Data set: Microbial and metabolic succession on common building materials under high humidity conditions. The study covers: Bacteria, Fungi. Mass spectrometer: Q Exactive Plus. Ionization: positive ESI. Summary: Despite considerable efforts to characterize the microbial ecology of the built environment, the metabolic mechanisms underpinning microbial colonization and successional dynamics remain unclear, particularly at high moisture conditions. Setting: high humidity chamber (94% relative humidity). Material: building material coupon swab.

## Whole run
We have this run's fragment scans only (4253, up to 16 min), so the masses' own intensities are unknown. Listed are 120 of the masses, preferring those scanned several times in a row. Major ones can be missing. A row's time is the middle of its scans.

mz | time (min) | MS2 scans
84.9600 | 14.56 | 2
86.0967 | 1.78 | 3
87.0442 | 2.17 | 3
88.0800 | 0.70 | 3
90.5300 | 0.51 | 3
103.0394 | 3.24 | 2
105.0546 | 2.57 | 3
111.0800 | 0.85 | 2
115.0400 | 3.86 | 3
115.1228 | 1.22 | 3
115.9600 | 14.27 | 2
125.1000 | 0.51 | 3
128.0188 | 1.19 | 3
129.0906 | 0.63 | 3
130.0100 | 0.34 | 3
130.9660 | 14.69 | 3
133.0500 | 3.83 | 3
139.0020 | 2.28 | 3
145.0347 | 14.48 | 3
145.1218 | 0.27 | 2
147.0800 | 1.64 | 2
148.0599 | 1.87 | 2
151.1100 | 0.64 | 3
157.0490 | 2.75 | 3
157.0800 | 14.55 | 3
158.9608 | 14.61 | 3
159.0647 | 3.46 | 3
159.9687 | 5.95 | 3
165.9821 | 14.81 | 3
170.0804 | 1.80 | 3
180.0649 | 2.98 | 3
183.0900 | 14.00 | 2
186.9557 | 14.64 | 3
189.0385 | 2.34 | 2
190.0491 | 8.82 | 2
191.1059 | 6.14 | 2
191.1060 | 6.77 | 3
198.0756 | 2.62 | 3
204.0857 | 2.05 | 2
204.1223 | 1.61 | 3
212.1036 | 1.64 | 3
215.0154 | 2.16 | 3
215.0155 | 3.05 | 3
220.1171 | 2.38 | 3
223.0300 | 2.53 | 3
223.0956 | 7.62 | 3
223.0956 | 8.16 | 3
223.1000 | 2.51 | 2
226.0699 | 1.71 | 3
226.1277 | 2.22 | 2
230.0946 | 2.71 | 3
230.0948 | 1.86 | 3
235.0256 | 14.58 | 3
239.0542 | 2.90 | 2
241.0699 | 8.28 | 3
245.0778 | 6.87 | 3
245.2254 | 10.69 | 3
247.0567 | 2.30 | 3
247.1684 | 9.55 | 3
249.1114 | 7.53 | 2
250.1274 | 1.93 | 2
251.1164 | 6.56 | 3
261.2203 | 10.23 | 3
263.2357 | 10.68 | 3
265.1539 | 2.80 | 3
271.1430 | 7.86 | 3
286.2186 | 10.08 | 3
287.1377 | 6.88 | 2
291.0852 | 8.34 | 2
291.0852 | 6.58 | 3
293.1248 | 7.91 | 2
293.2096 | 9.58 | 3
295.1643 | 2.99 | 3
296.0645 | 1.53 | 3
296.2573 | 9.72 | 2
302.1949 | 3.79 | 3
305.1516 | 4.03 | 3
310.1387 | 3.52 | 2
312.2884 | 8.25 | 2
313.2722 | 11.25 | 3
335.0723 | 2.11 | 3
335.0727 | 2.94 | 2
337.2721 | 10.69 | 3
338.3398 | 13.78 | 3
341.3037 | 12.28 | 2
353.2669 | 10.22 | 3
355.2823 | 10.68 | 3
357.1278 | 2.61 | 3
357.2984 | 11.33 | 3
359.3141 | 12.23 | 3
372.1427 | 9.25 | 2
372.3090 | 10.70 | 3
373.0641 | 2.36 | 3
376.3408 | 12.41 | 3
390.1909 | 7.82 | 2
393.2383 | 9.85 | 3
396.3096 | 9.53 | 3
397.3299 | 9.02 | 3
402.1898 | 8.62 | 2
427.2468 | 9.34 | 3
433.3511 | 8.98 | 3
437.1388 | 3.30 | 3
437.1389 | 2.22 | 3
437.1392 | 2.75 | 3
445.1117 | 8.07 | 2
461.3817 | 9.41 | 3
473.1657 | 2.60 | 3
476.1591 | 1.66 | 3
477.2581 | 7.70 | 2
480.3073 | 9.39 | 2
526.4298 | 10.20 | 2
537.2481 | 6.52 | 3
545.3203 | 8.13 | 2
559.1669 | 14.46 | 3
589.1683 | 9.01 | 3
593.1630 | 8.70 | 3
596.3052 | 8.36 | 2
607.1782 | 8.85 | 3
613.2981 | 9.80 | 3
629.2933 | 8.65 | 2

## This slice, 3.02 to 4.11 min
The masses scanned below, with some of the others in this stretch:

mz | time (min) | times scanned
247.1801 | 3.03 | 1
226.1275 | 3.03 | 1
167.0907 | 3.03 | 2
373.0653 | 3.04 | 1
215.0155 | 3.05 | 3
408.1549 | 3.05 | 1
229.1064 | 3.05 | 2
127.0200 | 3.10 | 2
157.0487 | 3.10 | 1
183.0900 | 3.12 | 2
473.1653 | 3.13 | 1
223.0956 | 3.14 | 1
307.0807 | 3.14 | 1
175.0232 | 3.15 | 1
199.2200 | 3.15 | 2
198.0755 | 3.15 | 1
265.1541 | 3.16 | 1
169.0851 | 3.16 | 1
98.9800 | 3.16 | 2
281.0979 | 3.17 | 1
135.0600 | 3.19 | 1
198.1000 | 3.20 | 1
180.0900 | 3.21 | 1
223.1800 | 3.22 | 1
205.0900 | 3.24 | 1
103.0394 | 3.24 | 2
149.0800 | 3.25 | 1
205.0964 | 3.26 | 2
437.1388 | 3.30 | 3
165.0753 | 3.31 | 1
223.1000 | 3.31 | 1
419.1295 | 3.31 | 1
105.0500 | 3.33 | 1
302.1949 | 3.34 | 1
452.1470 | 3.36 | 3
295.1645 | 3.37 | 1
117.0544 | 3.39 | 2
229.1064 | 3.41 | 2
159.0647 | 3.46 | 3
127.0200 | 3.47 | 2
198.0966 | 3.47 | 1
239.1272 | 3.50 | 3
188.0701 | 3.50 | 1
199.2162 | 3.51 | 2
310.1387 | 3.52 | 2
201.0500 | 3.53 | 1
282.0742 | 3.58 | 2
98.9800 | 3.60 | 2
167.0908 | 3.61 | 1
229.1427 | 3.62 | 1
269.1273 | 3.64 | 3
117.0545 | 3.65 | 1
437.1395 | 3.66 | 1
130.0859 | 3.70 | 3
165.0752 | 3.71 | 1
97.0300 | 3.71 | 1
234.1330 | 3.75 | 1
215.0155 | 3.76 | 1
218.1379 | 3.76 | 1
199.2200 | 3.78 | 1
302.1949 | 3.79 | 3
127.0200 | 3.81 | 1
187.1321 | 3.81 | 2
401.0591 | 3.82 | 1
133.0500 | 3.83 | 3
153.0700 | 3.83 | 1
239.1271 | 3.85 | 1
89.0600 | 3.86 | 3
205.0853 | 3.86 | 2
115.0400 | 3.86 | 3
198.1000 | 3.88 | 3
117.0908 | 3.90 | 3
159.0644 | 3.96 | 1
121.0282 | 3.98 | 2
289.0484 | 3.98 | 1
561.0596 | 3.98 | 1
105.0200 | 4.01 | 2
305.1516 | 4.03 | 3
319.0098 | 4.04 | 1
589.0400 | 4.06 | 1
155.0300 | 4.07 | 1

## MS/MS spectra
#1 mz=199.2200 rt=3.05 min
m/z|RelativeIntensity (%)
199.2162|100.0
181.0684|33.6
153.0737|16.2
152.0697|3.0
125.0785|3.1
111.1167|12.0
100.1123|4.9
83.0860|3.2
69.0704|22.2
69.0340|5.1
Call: Unassigned.

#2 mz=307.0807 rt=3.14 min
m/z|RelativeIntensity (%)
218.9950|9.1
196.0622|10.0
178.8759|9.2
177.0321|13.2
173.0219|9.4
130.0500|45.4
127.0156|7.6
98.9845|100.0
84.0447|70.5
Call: By mass alone: 130.0500 C5H8NO3+, 84.0447 C4H6NO+. Commonly read as 84.0447 (glutamate or glutamine fragment), though other structures fit.

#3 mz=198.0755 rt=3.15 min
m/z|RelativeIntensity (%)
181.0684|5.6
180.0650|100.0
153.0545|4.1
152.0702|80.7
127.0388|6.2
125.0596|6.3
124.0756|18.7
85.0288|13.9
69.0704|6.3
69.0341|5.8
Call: Ion C9H12NO4+, likely [M+H]+ of C9H11NO4; structure open. Confidence 0.86.
Peak formulas, by exact mass: m/z 180.0650 C9H10NO3+ loss of H2O; m/z 153.0545 C8H9O3+ loss of CH3NO; m/z 152.0702 C8H10NO2+ loss of CH2O2; m/z 127.0388 C6H7O3+ loss of C3H5NO; m/z 125.0596 C7H9O2+ loss of C2H3NO2; m/z 124.0756 C7H10NO+ loss of C2H2O3; m/z 85.0288 C4H5O2+ loss of C5H7NO2; m/z 69.0704 C5H9+ loss of C4H3NO4; m/z 69.0341 C4H5O+ loss of C5H7NO3

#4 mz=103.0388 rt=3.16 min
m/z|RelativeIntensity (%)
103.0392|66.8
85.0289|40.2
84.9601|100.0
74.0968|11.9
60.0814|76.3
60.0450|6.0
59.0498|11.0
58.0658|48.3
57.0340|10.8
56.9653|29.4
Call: Ion formula probably C4H7O3+.

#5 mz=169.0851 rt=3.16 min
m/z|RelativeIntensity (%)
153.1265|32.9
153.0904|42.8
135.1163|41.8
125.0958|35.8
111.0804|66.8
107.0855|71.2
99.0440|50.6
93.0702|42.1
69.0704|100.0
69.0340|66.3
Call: Ion C9H13O3+, likely [M+H]+ of C9H12O3; structure open. Confidence 0.73.
Peak formulas, by exact mass: m/z 125.0958 C8H13O+ loss of CO2; m/z 111.0804 C7H11O+ loss of C2H2O2; m/z 107.0855 C8H11+ loss of CH2O3; m/z 99.0440 C5H7O2+ loss of C4H6O; m/z 93.0702 C7H9+ loss of C2H4O3; m/z 69.0704 C5H9+ loss of C4H4O3; m/z 69.0340 C4H5O+ loss of C5H8O2

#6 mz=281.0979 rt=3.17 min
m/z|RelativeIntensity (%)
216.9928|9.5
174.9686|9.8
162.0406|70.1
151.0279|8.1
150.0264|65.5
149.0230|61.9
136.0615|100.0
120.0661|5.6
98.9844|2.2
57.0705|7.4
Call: [M+H]+ of C10H12N6O4; best candidate, uncertain: 3-hydroxy-2-(7H-purin-6-ylcarbamoylamino)butanoic acid, CC(O)C(NC(=O)Nc1ncnc2nc[nH]c12)C(=O)O. Confidence 0.57.
Structure candidates for C10H12N6O4 [M+H]+, most likely first: 3-hydroxy-2-(7H-purin-6-ylcarbamoylamino)butanoic acid, CC(O)C(NC(=O)Nc1ncnc2nc[nH]c12)C(=O)O 0.57; CC(O)C(NC(=O)Nc1ncnc2[nH]ncc12)C(=O)O 0.04; something else 0.39
Peak formulas, by exact mass: m/z 162.0406 C6H4N5O+ loss of C4H9NO3; m/z 136.0615 C5H6N5+ loss of C5H7NO4; m/z 120.0661 C4H10NO3+ loss of C6H3N5O; m/z 57.0705 C4H9+

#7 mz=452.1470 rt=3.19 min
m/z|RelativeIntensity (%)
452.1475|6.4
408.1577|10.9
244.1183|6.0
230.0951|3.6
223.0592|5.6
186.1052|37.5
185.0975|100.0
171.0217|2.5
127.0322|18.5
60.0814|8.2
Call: Losses from the precursor: CO2 to 408.1577. Candidate ion formulas, none certain: C20H26N3O7S+ 0.72. The first would be C20H25N3O7S as [M+H]+. Under C20H26N3O7S+: assigned product ions: 408.1577 C19H26N3O5S+, 244.1183 C11H18NO5+, 223.0592 C11H11O5+, 186.1052 C8H16N3S+, 127.0322 C5H7N2S+, 60.0814 C3H10N+.

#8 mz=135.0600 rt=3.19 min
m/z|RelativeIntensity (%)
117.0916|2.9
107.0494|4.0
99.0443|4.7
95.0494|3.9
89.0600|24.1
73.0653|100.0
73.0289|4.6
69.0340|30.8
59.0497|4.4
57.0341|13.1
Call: By mass alone: 73.0653 C4H9O+, 57.0341 C3H5O+.

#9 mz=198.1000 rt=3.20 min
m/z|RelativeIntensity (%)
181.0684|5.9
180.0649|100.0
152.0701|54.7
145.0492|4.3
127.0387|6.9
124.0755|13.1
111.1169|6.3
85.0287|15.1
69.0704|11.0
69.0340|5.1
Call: By mass alone: 127.0387 C6H7O3+, 124.0755 C7H10NO+, 69.0704 C5H9+.

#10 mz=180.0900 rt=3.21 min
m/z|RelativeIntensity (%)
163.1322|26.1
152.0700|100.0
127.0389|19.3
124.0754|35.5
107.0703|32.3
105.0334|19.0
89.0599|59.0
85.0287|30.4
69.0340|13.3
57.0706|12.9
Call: By mass alone: 124.0754 C7H10NO+.

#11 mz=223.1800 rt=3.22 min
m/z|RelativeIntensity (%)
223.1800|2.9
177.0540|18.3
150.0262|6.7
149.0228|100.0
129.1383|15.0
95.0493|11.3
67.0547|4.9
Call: Ion formula probably C13H23N2O+. The call may need more than this one scan. Much of the strong signal is not assigned to this ion.

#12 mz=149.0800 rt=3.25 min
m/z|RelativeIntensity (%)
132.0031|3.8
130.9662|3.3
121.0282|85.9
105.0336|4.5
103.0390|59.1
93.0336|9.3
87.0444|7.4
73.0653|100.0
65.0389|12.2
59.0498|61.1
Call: Likely Kethoxal, CCOC(C)C(=O)C(O)O (C6H12O4, [M+H]+). Confidence 0.73. Class: Carboxylic acids and derivatives.
Structure candidates for C6H12O4 [M+H]+, most likely first: Kethoxal, CCOC(C)C(=O)C(O)O 0.73; something else 0.27
Peak formulas, by exact mass: m/z 103.0390 C4H7O3+ loss of C2H6O; m/z 87.0444 C4H7O2+ loss of C2H6O2; m/z 73.0653 C4H9O+ loss of C2H4O3; m/z 65.0389 C5H5+; m/z 59.0498 C3H7O+ loss of C3H6O3

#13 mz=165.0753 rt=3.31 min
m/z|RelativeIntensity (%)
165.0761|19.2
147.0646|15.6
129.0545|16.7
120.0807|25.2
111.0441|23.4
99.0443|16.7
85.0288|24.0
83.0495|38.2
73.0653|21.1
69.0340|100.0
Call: [M+H-H2O]+ of C6H14O6. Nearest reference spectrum Mannitol, OCC(O)C(O)C(O)C(O)CO; the fit is partial, so an isomer is as likely. Class: Organic oxygen compounds > Organooxygen compounds.
Peak formulas, by exact mass: m/z 165.0761 precursor; m/z 147.0646 C6H11O4+ loss of H2O; m/z 129.0545 C6H9O3+ loss of 2 H2O; m/z 111.0441 C6H7O2+ loss of 3 H2O; m/z 99.0443 C5H7O2+; m/z 85.0288 C4H5O2+; m/z 83.0495 C5H7O+; m/z 69.0340 C4H5O+

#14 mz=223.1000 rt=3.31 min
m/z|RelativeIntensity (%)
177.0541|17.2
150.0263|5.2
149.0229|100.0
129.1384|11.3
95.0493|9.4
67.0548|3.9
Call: No annotation.

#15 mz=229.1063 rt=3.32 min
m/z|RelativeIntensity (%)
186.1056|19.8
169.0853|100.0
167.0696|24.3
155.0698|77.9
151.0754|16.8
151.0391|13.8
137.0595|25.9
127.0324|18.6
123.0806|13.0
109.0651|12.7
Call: Ion C11H17O5+, likely [M+H]+ of C11H16O5; structure open. Confidence 0.92.
Peak formulas, by exact mass: m/z 169.0853 C9H13O3+ loss of C2H4O2; m/z 167.0696 C9H11O3+ loss of C2H6O2; m/z 155.0698 C8H11O3+ loss of C3H6O2; m/z 151.0754 C9H11O2+ loss of C2H6O3; m/z 151.0391 C8H7O3+; m/z 137.0595 C8H9O2+ loss of C3H8O3; m/z 123.0806 C8H11O+ loss of C3H6O4; m/z 109.0651 C7H9O+ loss of C4H8O4

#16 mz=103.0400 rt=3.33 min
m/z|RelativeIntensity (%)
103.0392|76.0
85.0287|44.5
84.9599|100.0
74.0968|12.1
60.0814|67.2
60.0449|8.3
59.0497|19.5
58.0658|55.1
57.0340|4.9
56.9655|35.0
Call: Losses from the precursor: H2O to 85.0287, CO2 to 59.0497. By mass alone: 85.0287 C4H5O2+, 59.0497 C3H7O+. Commonly read as 85.0287 (the acylcarnitine marker), though other structures fit.

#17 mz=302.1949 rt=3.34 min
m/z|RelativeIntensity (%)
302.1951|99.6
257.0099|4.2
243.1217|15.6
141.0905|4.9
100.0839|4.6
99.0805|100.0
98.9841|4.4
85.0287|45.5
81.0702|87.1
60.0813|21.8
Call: acylcarnitine; CAR 8:1;O; C15H27NO5; [M+H]+.
Peak formulas, by exact mass: m/z 302.1951 precursor; m/z 243.1217 C12H19O5+ loss of C3H9N; m/z 141.0905 C8H13O2+ loss of C7H15NO3; m/z 99.0805 C6H11O+; m/z 85.0287 C4H5O2+; m/z 81.0702 C6H9+; m/z 60.0813 C3H10N+

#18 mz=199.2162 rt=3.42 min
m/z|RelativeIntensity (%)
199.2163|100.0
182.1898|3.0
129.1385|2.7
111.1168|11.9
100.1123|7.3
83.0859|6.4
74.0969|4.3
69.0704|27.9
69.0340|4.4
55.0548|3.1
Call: Ion C12H27N2+, likely [M+H]+ of C12H26N2; structure open. Confidence 0.81.
Peak formulas, by exact mass: m/z 199.2163 precursor; m/z 182.1898 C12H24N+ loss of NH3; m/z 129.1385 C7H17N2+ loss of C5H10; m/z 111.1168 C8H15+ loss of C4H12N2; m/z 100.1123 C6H14N+ loss of C6H13N; m/z 83.0859 C6H11+ loss of C6H16N2; m/z 74.0969 C4H12N+ loss of C8H15N; m/z 69.0704 C5H9+ loss of C7H18N2; m/z 55.0548 C4H7+ loss of C8H20N2

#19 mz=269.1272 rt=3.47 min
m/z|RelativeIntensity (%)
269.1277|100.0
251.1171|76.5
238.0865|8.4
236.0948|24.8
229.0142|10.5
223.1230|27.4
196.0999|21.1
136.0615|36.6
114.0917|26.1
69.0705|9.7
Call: Ion C16H17N2O2+, likely [M+H]+ of C16H16N2O2; structure open. Confidence 0.74.
Structure candidates for C16H16N2O2 [M+H]+, most likely first: Rugulovasine B, CNC1Cc2c[nH]c3cccc(c23)C12C=C(C)C(=O)O2 0.30; CC1=CC2(O)c3cccc4[nH]cc(c34)CC2N(C)C1=O 0.18; CN1CC(C(=O)O)=CC2c3cccc4[nH]cc(c34)CC21 0.07; something else 0.45
Peak formulas, by exact mass: m/z 269.1277 precursor; m/z 251.1171 C16H15N2O+ loss of H2O; m/z 238.0865 C15H12NO2+ loss of CH5N; m/z 236.0948 C15H12N2O+•; m/z 223.1230 C15H15N2+ loss of CH2O2; m/z 196.0999 C13H12N2+•; m/z 114.0917 C6H12NO+ loss of C10H5NO; m/z 69.0705 C5H9+

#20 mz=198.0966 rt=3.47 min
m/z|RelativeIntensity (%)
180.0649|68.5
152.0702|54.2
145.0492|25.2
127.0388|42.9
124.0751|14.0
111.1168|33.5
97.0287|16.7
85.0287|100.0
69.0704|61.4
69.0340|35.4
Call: Ion C6H16NO6+, likely [M+NH4]+ of C6H12O6; structure open. Confidence 0.95.
Peak formulas, by exact mass: m/z 145.0492 C6H9O4+ loss of 2 H2O + NH3; m/z 127.0388 C6H7O3+; m/z 97.0287 C5H5O2+; m/z 85.0287 C4H5O2+; m/z 69.0704 C5H9+; m/z 69.0340 C4H5O+

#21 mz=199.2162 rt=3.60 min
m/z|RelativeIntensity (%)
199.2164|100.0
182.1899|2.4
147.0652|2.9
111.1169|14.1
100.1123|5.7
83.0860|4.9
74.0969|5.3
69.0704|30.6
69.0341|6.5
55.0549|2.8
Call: Ion C12H27N2+, likely [M+H]+ of C12H26N2; structure open. Confidence 0.81.
Peak formulas, by exact mass: m/z 199.2164 precursor; m/z 182.1899 C12H24N+ loss of NH3; m/z 111.1169 C8H15+ loss of C4H12N2; m/z 100.1123 C6H14N+ loss of C6H13N; m/z 83.0860 C6H11+ loss of C6H16N2; m/z 74.0969 C4H12N+ loss of C8H15N; m/z 69.0704 C5H9+ loss of C7H18N2; m/z 55.0549 C4H7+ loss of C8H20N2

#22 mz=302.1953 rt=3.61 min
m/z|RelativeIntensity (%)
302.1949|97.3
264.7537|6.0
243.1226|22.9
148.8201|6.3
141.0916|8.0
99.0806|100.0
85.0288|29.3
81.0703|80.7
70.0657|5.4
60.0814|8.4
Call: The ion is C15H28NO5+. Confidence 1.00.
Peak formulas, by exact mass: m/z 302.1949 precursor; m/z 243.1226 C12H19O5+ loss of C3H9N; m/z 141.0916 C8H13O2+ loss of C7H15NO3; m/z 99.0806 C6H11O+; m/z 85.0288 C4H5O2+; m/z 81.0703 C6H9+; m/z 70.0657 C4H8N+; m/z 60.0814 C3H10N+

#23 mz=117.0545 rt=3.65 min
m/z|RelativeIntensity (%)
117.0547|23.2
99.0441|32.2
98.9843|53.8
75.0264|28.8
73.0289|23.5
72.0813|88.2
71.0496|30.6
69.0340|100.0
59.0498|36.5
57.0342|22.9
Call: Ion C5H9O3+, likely [M+H]+ of C5H8O3; structure open. Confidence 0.87.
Peak formulas, by exact mass: m/z 117.0547 precursor; m/z 99.0441 C5H7O2+ loss of H2O; m/z 73.0289 C3H5O2+ loss of C2H4O; m/z 71.0496 C4H7O+ loss of CH2O2; m/z 69.0340 C4H5O+ loss of CH4O2; m/z 59.0498 C3H7O+ loss of C2H2O2; m/z 57.0342 C3H5O+ loss of C2H4O2

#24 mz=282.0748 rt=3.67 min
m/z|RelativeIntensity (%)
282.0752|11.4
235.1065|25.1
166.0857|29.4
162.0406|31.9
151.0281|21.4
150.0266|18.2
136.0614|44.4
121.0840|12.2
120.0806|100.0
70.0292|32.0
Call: By mass alone: 120.0806 C8H10N+, 70.0292 C3H4NO+. Commonly read as 120.0806 (phenylalanine immonium), though other structures fit.

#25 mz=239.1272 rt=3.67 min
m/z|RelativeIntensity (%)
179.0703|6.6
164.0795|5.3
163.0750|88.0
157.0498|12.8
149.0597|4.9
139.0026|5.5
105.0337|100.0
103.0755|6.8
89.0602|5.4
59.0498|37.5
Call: Ion C13H19O4+, likely [M+H]+ of C13H18O4; structure open. Confidence 0.97.
Structure candidates for C13H18O4 [M+H]+, most likely first: 2-[2-(2-methoxyethoxy)ethoxy]-1-phenylethanone, COCCOCCOCC(=O)c1ccccc1 0.14; 1-(2-hydroxypropoxy)propan-2-yl benzoate, CC(O)COCC(C)OC(=O)c1ccccc1 0.09; something else 0.77
Peak formulas, by exact mass: m/z 179.0703 C10H11O3+ loss of C3H8O; m/z 163.0750 C10H11O2+ loss of C3H8O2; m/z 157.0498 C7H9O4+ loss of C6H10; m/z 149.0597 C9H9O2+ loss of C4H10O2; m/z 105.0337 C7H5O+ loss of C6H14O3; m/z 103.0755 C5H11O2+ loss of C8H8O2; m/z 89.0602 C4H9O2+ loss of C9H10O2; m/z 59.0498 C3H7O+ loss of C10H12O3

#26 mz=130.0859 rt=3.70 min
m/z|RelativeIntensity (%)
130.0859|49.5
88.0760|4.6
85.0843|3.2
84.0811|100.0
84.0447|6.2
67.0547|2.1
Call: Ion C6H12NO2+, likely [M+H]+ of C6H11NO2; structure open. Confidence 0.94.
Peak formulas, by exact mass: m/z 130.0859 precursor; m/z 88.0760 C4H10NO+ loss of C2H2O; m/z 84.0811 C5H10N+ loss of CH2O2; m/z 84.0447 C4H6NO+ loss of C2H6O

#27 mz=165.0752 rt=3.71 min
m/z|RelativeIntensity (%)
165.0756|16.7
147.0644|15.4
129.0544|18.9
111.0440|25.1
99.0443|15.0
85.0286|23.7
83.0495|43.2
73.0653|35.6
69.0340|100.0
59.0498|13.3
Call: [M+H-H2O]+ of C6H14O6. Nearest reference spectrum Mannitol, OCC(O)C(O)C(O)C(O)CO; the fit is partial, so an isomer is as likely. (Organooxygen compounds).
Peak formulas, by exact mass: m/z 165.0756 precursor; m/z 147.0644 C6H11O4+ loss of H2O; m/z 129.0544 C6H9O3+ loss of 2 H2O; m/z 111.0440 C6H7O2+ loss of 3 H2O; m/z 99.0443 C5H7O2+; m/z 85.0286 C4H5O2+; m/z 83.0495 C5H7O+; m/z 69.0340 C4H5O+

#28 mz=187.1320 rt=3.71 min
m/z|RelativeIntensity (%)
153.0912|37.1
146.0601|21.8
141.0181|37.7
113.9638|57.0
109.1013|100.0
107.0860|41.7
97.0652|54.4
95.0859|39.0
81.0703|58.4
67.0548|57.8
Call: Ion C10H19O3+, likely [M+H]+ of C10H18O3; structure open. Confidence 0.95.
Peak formulas, by exact mass: m/z 153.0912 C9H13O2+; m/z 109.1013 C8H13+ loss of C2H6O3; m/z 107.0860 C8H11+; m/z 97.0652 C6H9O+ loss of C4H10O2; m/z 95.0859 C7H11+ loss of C3H8O3; m/z 81.0703 C6H9+ loss of C4H10O3; m/z 67.0548 C5H7+ loss of C5H12O3

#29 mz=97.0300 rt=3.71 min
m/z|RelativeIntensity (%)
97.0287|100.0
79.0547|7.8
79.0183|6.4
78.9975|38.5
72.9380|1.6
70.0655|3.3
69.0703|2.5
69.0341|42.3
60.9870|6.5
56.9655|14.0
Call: Ion C5H5O2+, likely [M+H]+ of C5H4O2; structure open.

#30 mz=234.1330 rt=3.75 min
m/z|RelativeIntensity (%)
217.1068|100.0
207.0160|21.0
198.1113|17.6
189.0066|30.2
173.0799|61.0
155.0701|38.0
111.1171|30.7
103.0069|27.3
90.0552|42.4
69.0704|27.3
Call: Ion C10H20NO5+, likely [M+H]+ of C10H19NO5; structure open. Confidence 0.75.
Structure candidates, most likely first: Hopantenic acid, CC(C)(CO)C(O)C(=O)NCCCC(=O)O as [M+H]+ 0.22; Lactone G (AA-DEG), O=C1CCCCC(=O)OCCOCCO1 as [M+NH4]+ 0.12; something else 0.66
Peak formulas, by exact mass: m/z 217.1068 C10H17O5+ loss of NH3; m/z 198.1113 C10H16NO3+ loss of 2 H2O; m/z 173.0799 C8H13O4+ loss of C2H7NO; m/z 155.0701 C8H11O3+; m/z 111.1171 C8H15+ loss of C2H5NO5; m/z 90.0552 C3H8NO2+ loss of C7H12O3; m/z 69.0704 C5H9+ loss of C5H11NO5

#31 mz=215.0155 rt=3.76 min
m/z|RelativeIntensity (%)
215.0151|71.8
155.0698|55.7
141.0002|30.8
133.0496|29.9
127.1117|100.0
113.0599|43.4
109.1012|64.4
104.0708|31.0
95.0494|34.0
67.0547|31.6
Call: Ion formula probably C6H8NaO7+. This ion alone may not settle the call. Much of the strong signal is not assigned to this ion.

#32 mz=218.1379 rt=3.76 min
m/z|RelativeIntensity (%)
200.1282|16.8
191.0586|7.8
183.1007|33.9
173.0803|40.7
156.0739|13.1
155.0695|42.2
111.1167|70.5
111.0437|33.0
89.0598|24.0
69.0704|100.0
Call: Ion formula probably C10H20NO4+. Confidence 0.78.
Peak formulas, by exact mass: m/z 200.1282 C10H18NO3+ loss of H2O; m/z 183.1007 C10H15O3+ loss of H2O + NH3; m/z 173.0803 C8H13O4+ loss of C2H7N; m/z 155.0695 C8H11O3+; m/z 111.1167 C8H15+ loss of C2H5NO4; m/z 111.0437 C6H7O2+; m/z 89.0598 C4H9O2+ loss of C6H11NO2; m/z 69.0704 C5H9+ loss of C5H11NO4

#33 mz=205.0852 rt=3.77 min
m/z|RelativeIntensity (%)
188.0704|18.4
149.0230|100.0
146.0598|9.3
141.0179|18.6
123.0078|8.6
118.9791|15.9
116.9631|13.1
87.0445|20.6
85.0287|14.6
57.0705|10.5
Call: The ion is C12H13O3+. Confidence 0.98.
Structure candidates for C12H14O4 [M+H-H2O]+, most likely first: Diethyl phthalate, CCOC(=O)c1ccccc1C(=O)OCC 0.10; Monobutyl phthalate, CCCCOC(=O)c1ccccc1C(=O)O 0.10; something else 0.80
Peak formulas, by exact mass: m/z 149.0230 C8H5O3+ loss of C4H8; m/z 87.0445 C4H7O2+ loss of C8H6O; m/z 85.0287 C4H5O2+ loss of C8H8O; m/z 57.0705 C4H9+ loss of C8H4O3

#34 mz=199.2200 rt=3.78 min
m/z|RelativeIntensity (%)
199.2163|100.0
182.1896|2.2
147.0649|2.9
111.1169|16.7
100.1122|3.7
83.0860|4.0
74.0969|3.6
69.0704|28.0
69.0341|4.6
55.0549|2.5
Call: Unknown.

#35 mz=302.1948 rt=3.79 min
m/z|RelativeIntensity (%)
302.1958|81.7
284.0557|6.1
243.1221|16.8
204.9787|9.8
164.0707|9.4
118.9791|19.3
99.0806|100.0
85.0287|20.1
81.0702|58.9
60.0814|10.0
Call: The ion is C15H28NO5+. Confidence 0.99.
Peak formulas, by exact mass: m/z 302.1958 precursor; m/z 243.1221 C12H19O5+ loss of C3H9N; m/z 164.0707 C9H10NO2+; m/z 99.0806 C6H11O+; m/z 85.0287 C4H5O2+; m/z 81.0702 C6H9+; m/z 60.0814 C3H10N+

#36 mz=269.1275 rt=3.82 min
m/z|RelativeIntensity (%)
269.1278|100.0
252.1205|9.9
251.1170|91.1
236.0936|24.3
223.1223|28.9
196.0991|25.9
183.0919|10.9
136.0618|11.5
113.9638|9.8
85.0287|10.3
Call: Ion C16H17N2O2+, likely [M+H]+ of C16H16N2O2; structure open. Confidence 0.84.
Structure candidates for C16H16N2O2 [M+H]+, most likely first: Rugulovasine B, CNC1Cc2c[nH]c3cccc(c23)C12C=C(C)C(=O)O2 0.48; CC1=CC2(O)c3cccc4[nH]cc(c34)CC2N(C)C1=O 0.17; something else 0.35
Peak formulas, by exact mass: m/z 269.1278 precursor; m/z 251.1170 C16H15N2O+ loss of H2O; m/z 236.0936 C15H12N2O+•; m/z 223.1223 C15H15N2+ loss of CH2O2; m/z 196.0991 C13H12N2+•; m/z 183.0919 C12H11N2+ loss of C4H6O2; m/z 85.0287 C4H5O2+ loss of C12H12N2

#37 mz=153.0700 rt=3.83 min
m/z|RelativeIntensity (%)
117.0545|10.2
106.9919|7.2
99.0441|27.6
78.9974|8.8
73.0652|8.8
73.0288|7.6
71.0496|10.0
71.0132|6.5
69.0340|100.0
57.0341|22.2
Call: By mass alone: 73.0652 C4H9O+.

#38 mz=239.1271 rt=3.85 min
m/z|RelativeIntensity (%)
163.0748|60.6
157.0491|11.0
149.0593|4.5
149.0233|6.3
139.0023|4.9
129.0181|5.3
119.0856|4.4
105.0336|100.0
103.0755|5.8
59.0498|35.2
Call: Ion C13H19O4+, likely [M+H]+ of C13H18O4; structure open. Confidence 0.97.
Structure candidates for C13H18O4 [M+H]+, most likely first: 2-[2-(2-methoxyethoxy)ethoxy]-1-phenylethanone, COCCOCCOCC(=O)c1ccccc1 0.14; 1-(2-hydroxypropoxy)propan-2-yl benzoate, CC(O)COCC(C)OC(=O)c1ccccc1 0.09; something else 0.77
Peak formulas, by exact mass: m/z 163.0748 C10H11O2+ loss of C3H8O2; m/z 157.0491 C7H9O4+ loss of C6H10; m/z 149.0593 C9H9O2+ loss of C4H10O2; m/z 129.0181 C5H5O4+ loss of C8H14; m/z 119.0856 C9H11+ loss of C4H8O4; m/z 105.0336 C7H5O+ loss of C6H14O3; m/z 103.0755 C5H11O2+ loss of C8H8O2; m/z 59.0498 C3H7O+ loss of C10H12O3

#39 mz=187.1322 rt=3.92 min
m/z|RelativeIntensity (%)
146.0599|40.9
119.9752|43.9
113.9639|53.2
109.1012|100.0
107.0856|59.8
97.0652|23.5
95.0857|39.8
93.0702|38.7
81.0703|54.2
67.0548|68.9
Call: Ion C10H19O3+, likely [M+H]+ of C10H18O3; structure open. Confidence 0.95.
Peak formulas, by exact mass: m/z 109.1012 C8H13+ loss of C2H6O3; m/z 107.0856 C8H11+; m/z 97.0652 C6H9O+ loss of C4H10O2; m/z 95.0857 C7H11+ loss of C3H8O3; m/z 93.0702 C7H9+; m/z 81.0703 C6H9+ loss of C4H10O3; m/z 67.0548 C5H7+ loss of C5H12O3

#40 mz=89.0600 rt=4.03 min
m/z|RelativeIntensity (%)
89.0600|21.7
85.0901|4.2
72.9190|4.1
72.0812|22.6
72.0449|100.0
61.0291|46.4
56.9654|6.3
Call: Losses from the precursor: C2H4 to 61.0291.

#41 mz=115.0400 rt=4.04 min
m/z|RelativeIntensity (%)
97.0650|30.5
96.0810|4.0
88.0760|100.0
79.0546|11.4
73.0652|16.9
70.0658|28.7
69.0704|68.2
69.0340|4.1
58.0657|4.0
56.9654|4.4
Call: No confident match or formula.

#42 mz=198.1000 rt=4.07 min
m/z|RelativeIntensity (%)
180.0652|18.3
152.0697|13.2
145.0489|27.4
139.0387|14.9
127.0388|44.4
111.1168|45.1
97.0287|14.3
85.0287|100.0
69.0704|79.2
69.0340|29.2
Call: By mass alone: 139.0387 C7H7O3+, 127.0388 C6H7O3+, 69.0704 C5H9+.

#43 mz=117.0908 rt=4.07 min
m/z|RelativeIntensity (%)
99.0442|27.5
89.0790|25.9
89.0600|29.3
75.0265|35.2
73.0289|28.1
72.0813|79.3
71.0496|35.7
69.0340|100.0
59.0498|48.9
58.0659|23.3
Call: Ion C6H13O2+, likely [M+H]+ of C6H12O2; structure open. Confidence 0.82.
Peak formulas, by exact mass: m/z 89.0600 C4H9O2+ loss of C2H4; m/z 73.0289 C3H5O2+ loss of C3H8; m/z 71.0496 C4H7O+ loss of C2H6O; m/z 69.0340 C4H5O+; m/z 59.0498 C3H7O+ loss of C3H6O

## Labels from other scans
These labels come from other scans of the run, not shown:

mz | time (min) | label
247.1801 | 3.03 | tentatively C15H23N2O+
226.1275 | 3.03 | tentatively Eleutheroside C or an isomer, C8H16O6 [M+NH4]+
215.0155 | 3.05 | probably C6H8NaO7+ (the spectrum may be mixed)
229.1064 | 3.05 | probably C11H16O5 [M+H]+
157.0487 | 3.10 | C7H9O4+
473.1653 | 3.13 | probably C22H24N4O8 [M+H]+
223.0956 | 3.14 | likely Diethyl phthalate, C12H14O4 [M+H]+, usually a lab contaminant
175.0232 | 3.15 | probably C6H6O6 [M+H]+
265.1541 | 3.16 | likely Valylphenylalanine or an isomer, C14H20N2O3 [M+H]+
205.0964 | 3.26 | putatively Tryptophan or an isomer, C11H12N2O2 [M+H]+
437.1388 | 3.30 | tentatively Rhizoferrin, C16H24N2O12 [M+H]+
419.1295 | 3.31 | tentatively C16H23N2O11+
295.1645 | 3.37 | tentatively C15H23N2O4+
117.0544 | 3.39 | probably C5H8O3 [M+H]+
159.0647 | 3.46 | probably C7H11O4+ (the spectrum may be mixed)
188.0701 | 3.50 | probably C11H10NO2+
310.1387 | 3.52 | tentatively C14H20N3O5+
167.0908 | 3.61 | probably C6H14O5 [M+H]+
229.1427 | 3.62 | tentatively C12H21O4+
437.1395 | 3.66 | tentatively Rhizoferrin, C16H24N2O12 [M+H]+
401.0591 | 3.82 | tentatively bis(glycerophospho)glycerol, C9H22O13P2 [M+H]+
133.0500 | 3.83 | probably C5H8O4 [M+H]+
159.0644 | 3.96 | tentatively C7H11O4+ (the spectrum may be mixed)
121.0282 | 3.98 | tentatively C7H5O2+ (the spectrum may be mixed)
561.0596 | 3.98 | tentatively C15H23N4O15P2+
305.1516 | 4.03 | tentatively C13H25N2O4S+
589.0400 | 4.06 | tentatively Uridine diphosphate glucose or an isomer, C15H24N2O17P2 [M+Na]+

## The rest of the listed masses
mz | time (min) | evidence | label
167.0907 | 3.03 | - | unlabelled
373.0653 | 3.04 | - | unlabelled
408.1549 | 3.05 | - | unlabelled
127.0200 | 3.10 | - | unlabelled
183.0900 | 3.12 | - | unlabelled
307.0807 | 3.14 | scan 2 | unlabelled
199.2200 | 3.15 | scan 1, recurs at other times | unlabelled (perhaps background, or a peak's tail)
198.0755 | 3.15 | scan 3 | probably C9H11NO4 [M+H]+
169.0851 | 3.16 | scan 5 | probably C9H12O3 [M+H]+
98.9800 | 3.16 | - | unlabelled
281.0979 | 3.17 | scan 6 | tentatively 3-hydroxy-2-(7H-purin-6-ylcarbamoylamino)butanoic acid, C10H12N6O4 [M+H]+
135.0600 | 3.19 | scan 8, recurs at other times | unlabelled (perhaps background, or a peak's tail)
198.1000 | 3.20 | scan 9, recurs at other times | unlabelled (perhaps background, or a peak's tail)
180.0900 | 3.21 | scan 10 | unlabelled
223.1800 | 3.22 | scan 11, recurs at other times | tentatively C13H23N2O+ (the spectrum may be mixed) (perhaps background, or a peak's tail)
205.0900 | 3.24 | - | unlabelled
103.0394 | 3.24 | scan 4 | tentatively C4H7O3+
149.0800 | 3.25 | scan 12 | likely Kethoxal, C6H12O4 [M+H]+
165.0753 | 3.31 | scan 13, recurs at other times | tentatively Mannitol or an isomer, C6H14O6 [M+H-H2O]+ (perhaps background, or a peak's tail)
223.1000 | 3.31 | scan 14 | unlabelled
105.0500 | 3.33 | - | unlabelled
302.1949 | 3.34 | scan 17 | CAR 8:1;O, C15H27NO5 [M+H]+
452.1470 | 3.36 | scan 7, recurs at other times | unlabelled (perhaps background, or a peak's tail)
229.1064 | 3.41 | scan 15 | probably C11H16O5 [M+H]+
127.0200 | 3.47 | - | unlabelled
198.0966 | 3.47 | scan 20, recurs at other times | probably C6H12O6 [M+NH4]+ (perhaps background, or a peak's tail)
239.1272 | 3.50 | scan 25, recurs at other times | probably C13H18O4 [M+H]+ (perhaps background, or a peak's tail)
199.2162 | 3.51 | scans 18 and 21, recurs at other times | probably C12H26N2 [M+H]+ (perhaps background, or a peak's tail)
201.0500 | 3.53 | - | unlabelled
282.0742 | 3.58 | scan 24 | unlabelled
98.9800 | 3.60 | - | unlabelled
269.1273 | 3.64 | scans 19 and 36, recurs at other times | probably C16H16N2O2 [M+H]+ (perhaps background, or a peak's tail)
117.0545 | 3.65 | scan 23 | probably C5H8O3 [M+H]+
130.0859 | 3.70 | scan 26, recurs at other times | probably C6H11NO2 [M+H]+ (perhaps background, or a peak's tail)
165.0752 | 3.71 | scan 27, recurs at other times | tentatively Mannitol or an isomer, C6H14O6 [M+H-H2O]+ (perhaps background, or a peak's tail)
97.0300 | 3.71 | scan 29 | probably C5H4O2 [M+H]+
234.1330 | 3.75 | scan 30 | probably C10H19NO5 [M+H]+
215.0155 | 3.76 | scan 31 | tentatively C6H8NaO7+ (the spectrum may be mixed)
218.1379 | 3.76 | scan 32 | tentatively C10H20NO4+
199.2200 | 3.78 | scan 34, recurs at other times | unlabelled (perhaps background, or a peak's tail)
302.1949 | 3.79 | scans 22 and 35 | C15H28NO5+
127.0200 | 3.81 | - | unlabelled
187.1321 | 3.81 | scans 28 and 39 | probably C10H18O3 [M+H]+
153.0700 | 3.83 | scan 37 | unlabelled
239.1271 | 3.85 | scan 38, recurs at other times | probably C13H18O4 [M+H]+ (perhaps background, or a peak's tail)
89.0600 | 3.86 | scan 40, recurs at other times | unlabelled (perhaps background, or a peak's tail)
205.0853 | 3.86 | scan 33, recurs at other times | C12H13O3+ (perhaps background, or a peak's tail)
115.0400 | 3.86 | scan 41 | unlabelled
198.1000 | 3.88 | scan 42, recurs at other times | unlabelled (perhaps background, or a peak's tail)
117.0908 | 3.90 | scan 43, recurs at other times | probably C6H12O2 [M+H]+ (perhaps background, or a peak's tail)
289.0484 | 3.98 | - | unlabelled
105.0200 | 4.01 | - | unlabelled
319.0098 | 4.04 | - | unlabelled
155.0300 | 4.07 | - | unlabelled